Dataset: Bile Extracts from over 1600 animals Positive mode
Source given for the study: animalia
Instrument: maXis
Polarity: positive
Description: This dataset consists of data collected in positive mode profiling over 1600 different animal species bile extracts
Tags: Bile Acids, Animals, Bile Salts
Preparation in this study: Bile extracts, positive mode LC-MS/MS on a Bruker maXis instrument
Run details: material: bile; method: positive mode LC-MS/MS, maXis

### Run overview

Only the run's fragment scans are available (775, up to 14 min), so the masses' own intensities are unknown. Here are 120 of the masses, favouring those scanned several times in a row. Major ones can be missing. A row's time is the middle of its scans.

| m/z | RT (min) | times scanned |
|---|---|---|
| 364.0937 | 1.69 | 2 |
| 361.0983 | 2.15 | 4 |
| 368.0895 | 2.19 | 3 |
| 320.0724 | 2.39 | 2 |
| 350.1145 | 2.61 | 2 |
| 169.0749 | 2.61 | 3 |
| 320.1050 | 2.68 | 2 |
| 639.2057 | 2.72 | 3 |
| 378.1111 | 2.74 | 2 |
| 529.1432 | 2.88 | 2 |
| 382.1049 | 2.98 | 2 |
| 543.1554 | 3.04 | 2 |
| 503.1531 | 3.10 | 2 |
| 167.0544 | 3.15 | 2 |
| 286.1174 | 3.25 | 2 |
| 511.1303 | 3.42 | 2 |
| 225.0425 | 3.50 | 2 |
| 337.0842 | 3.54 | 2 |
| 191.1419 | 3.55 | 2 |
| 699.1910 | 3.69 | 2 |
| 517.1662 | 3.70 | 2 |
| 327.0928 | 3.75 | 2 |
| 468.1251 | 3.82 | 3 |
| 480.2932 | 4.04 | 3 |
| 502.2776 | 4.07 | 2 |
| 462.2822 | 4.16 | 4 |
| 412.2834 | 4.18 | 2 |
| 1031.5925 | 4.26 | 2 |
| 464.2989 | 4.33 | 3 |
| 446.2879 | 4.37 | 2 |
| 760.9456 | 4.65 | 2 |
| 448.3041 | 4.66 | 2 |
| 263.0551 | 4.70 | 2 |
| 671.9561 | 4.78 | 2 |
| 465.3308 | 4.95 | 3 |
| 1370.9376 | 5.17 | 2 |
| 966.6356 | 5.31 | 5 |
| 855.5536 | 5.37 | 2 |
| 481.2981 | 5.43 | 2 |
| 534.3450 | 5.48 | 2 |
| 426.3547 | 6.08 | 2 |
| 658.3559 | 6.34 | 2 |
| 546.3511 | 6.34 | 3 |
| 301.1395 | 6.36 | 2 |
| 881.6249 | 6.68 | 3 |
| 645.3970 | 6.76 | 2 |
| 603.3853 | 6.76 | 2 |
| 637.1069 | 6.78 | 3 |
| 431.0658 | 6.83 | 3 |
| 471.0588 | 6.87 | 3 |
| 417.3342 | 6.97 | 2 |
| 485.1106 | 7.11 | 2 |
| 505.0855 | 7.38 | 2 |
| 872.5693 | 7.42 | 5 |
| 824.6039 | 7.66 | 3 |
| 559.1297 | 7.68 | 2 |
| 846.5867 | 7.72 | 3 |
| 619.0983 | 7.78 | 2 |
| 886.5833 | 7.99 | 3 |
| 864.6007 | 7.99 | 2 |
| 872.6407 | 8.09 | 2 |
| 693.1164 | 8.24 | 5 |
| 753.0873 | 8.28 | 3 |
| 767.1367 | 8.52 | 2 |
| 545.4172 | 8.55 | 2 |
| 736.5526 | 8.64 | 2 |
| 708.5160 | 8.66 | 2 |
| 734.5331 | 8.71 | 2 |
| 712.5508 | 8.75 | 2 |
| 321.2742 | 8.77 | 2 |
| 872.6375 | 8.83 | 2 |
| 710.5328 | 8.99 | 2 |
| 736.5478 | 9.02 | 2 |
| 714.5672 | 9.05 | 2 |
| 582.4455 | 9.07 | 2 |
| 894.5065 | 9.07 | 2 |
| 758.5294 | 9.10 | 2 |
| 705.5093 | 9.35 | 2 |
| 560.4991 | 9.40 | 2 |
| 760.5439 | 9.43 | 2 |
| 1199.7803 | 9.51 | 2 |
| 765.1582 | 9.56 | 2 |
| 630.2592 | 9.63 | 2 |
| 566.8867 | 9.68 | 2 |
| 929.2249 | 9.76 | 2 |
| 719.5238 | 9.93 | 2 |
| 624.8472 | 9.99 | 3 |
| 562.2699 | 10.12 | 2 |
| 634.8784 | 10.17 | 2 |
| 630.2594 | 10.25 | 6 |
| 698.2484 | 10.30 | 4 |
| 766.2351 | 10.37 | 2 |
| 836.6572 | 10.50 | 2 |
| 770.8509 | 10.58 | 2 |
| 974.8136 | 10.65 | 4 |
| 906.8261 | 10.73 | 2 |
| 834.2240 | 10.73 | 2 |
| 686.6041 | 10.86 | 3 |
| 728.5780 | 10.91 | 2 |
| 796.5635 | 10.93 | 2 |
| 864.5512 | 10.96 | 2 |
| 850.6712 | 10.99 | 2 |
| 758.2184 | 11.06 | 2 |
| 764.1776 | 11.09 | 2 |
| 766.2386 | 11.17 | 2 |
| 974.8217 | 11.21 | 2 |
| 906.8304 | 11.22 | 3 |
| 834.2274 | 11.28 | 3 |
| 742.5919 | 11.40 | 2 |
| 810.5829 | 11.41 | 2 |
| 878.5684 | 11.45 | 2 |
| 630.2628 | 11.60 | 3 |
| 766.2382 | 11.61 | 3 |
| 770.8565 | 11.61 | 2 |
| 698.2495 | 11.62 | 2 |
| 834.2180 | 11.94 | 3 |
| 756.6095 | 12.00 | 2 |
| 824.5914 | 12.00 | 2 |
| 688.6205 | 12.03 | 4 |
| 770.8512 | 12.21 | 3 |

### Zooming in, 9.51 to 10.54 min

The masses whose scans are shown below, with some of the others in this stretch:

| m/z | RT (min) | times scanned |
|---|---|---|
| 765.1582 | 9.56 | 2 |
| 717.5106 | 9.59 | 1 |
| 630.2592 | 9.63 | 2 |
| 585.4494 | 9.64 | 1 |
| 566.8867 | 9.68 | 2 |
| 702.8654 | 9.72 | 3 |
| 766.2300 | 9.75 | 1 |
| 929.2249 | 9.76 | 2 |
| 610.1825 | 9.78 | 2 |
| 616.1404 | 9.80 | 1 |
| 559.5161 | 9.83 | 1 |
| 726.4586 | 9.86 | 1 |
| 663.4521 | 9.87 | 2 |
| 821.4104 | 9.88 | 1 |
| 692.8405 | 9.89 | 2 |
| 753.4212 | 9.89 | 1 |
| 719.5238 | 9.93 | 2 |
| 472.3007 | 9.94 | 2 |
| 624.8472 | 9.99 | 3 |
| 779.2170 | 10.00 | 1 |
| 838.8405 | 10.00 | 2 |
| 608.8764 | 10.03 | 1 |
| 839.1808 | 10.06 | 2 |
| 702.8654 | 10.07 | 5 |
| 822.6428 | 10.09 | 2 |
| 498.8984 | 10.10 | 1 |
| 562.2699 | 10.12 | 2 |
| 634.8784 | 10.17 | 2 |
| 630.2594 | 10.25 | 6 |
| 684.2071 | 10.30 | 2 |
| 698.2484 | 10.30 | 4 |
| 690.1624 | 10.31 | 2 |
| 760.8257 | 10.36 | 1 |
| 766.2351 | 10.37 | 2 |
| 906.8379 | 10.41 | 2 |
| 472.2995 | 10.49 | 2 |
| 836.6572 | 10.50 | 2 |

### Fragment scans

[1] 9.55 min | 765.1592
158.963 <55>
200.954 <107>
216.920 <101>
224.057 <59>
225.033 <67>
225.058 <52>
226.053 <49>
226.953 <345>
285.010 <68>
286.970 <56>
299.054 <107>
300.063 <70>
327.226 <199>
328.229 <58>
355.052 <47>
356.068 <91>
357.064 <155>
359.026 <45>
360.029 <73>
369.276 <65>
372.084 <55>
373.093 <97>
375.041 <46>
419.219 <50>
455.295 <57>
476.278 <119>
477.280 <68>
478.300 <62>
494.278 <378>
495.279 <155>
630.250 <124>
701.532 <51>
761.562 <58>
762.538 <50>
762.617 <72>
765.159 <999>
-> Reads as siloxane background ion. A better scan would help confirm this. Confidence 0.93.

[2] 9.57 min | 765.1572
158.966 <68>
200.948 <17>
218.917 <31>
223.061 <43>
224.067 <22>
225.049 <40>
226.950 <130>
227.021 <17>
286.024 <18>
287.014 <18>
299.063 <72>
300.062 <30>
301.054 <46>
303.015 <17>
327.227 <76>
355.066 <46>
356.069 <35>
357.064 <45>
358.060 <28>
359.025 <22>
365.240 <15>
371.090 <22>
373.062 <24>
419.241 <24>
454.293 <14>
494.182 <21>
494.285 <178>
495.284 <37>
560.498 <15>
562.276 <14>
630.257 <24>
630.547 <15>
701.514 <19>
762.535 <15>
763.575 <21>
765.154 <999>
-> Reads as siloxane background ion. A better scan would help confirm this. Confidence 0.93.

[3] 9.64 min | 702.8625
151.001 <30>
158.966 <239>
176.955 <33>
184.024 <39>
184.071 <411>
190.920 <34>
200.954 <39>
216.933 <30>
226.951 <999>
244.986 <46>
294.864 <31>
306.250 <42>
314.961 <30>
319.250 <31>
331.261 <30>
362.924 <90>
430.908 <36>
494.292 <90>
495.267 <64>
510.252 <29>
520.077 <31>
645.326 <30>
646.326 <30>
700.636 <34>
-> Reads as salt cluster ion. A better scan would help confirm this. Confidence 0.64.

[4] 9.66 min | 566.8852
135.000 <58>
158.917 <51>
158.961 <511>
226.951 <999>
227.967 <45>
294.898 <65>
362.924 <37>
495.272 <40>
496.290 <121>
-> Reads as salt cluster ion. Confidence 0.80.

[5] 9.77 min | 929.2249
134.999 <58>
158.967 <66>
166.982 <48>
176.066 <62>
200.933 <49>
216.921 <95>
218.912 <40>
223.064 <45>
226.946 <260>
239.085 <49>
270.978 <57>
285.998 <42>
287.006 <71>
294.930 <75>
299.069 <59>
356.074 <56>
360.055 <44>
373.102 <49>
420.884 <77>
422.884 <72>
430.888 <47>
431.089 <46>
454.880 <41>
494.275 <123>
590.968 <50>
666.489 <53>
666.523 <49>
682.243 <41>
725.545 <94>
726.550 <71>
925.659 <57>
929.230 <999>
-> Reads as siloxane background ion. A better scan would help confirm this. Confidence 0.93.

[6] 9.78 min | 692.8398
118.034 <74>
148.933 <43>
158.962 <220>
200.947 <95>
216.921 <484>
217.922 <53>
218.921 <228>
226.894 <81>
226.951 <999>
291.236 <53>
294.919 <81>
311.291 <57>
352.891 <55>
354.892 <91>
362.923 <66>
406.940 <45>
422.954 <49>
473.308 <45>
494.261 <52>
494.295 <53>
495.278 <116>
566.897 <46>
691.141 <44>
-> Reads as inorganic or metal-containing ion. Confidence 0.80.

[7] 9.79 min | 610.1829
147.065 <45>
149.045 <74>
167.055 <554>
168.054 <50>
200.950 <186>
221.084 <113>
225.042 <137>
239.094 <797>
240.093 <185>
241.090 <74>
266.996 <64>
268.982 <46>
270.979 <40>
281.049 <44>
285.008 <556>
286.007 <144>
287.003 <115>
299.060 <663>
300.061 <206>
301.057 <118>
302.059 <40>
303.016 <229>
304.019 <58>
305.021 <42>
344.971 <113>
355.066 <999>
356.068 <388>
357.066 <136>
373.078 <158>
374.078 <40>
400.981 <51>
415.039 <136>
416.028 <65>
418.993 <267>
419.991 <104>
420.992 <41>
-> Reads as siloxane background ion. Confidence 0.95.

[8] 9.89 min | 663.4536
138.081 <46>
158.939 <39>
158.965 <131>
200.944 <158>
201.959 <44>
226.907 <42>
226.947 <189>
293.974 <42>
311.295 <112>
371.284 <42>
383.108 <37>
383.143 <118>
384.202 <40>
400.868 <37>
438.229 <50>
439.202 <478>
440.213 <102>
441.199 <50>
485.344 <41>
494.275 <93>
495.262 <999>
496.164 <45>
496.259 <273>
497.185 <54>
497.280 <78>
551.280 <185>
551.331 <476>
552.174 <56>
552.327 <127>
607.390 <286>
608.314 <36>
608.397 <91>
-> Likely Tris(2,4-di-tert-butylphenyl)phosphate, CC(C)(C)c1ccc(OP(=O)(Oc2ccc(C(C)(C)C)cc2C(C)(C)C)Oc2ccc(C(C)(C)C)cc2C(C)(C)C)c(C(C)(C)C)c1 (C42H63O4P, [M+H]+). Confidence 0.79.
Annotated peaks: 383.143: C22H24O4P+; 439.202: C26H32O4P+; 495.262: C30H40O4P+ loss of C12H24; 497.280: C30H42O4P+ loss of C12H22; 551.331: C34H48O4P+ loss of C8H16; 607.390: C38H56O4P+ loss of C4H8
Chance of each structure for C42H63O4P [M+H]+: Tris(2,4-di-tert-butylphenyl)phosphate, CC(C)(C)c1ccc(OP(=O)(Oc2ccc(C(C)(C)C)cc2C(C)(C)C)Oc2ccc(C(C)(C)C)cc2C(C)(C)C)c(C(C)(C)C)c1, p=0.79; something else, p=0.21

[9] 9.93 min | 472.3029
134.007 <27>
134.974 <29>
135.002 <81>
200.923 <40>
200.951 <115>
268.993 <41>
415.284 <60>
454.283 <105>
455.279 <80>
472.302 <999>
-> Ion formula C26H43NNaO5+; adduct and structure open. A better scan would help confirm this.

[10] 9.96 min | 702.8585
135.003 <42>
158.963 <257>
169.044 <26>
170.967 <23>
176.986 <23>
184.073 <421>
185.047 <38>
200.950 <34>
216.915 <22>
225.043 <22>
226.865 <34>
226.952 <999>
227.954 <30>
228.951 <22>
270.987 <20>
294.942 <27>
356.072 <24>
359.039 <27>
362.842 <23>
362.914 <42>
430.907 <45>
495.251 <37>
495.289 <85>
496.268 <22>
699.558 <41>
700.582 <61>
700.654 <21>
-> Reads as salt cluster ion. A better scan would help confirm this. Confidence 0.78.

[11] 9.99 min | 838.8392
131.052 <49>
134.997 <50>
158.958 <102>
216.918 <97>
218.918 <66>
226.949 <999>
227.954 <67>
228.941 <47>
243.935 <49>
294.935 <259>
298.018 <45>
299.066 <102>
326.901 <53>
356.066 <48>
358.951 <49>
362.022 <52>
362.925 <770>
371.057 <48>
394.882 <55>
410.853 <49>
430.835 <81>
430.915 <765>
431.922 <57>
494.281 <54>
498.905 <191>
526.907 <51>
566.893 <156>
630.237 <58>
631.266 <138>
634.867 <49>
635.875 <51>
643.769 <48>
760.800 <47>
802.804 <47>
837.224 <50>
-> Reads as salt cluster ion. Confidence 0.71.

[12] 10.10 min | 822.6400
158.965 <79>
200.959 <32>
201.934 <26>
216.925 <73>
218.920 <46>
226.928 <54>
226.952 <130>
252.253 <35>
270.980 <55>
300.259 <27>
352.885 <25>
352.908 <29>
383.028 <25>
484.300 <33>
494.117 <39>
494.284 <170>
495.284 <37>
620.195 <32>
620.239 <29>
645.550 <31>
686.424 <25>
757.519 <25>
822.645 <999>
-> Best ion formula, uncertain: C46H89NNaO9+. A better scan would help confirm this.

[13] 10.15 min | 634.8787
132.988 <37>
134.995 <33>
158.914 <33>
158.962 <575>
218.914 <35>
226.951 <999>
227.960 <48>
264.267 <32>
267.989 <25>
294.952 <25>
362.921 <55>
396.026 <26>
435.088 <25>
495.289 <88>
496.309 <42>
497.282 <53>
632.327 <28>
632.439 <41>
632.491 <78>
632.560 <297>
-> Reads as salt cluster ion. A better scan would help confirm this. Confidence 0.78.

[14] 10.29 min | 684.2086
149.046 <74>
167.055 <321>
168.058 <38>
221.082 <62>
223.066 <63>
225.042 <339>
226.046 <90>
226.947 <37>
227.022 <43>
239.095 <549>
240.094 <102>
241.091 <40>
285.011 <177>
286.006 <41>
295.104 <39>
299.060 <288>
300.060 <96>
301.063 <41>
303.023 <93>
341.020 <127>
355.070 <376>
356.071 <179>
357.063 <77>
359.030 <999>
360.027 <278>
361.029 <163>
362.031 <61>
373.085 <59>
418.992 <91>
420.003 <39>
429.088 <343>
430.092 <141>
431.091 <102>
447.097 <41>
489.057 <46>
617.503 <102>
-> Reads as siloxane background ion. Confidence 0.95.

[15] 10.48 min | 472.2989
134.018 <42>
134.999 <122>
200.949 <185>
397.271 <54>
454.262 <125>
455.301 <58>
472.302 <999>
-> Ion formula C26H43NNaO5+; adduct and structure open. A better scan would help confirm this.

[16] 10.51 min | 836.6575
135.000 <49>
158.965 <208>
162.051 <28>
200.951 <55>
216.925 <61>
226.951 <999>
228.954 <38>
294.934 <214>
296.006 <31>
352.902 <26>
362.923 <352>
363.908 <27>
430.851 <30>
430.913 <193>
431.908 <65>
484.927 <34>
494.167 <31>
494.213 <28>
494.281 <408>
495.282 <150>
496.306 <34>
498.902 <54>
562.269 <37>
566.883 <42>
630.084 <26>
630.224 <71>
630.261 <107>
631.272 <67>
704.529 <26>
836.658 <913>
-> Best ion formula, uncertain: C49H91NO7P+. A better scan would help confirm this. Some main peaks are unassigned, so the spectrum may be mixed.

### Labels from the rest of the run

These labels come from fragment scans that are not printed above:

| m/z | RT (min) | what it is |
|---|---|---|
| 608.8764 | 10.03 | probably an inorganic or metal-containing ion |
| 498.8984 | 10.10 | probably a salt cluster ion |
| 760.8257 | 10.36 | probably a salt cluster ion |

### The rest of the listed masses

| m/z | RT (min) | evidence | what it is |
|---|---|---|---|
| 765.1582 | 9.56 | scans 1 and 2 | probably a siloxane background ion |
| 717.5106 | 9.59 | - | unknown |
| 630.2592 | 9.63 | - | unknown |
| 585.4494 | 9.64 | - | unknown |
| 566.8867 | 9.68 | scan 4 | probably a salt cluster ion |
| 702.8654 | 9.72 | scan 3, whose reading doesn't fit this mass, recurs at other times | unknown (perhaps background, or a peak's tail) |
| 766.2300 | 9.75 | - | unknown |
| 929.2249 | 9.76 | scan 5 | probably a siloxane background ion |
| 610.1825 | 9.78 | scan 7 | probably a siloxane background ion |
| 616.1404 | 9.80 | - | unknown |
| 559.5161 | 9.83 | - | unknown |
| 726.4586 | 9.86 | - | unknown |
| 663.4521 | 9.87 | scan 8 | likely Tris(2,4-di-tert-butylphenyl)phosphate, C42H63O4P [M+H]+, usually a lab contaminant |
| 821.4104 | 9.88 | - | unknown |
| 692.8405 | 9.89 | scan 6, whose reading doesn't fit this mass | unknown |
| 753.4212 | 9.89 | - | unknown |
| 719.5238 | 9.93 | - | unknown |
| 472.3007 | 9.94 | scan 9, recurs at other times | probably C26H43NNaO5+ (perhaps background, or a peak's tail) |
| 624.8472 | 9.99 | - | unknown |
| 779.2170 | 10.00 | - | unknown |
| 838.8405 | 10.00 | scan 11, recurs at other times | probably a salt cluster ion (perhaps background, or a peak's tail) |
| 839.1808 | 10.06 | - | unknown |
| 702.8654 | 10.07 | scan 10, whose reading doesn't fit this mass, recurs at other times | unknown (perhaps background, or a peak's tail) |
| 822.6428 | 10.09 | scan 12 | tentatively C46H89NNaO9+ |
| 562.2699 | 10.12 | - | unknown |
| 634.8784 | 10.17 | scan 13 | probably a salt cluster ion |
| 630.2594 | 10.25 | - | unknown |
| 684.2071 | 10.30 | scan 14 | probably a siloxane background ion |
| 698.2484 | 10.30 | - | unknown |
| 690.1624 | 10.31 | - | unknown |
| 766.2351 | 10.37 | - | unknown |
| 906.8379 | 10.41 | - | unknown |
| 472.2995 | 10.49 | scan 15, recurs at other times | probably C26H43NNaO5+ (perhaps background, or a peak's tail) |
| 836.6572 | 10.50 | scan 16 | tentatively C49H91NO7P+ (the spectrum may be mixed) |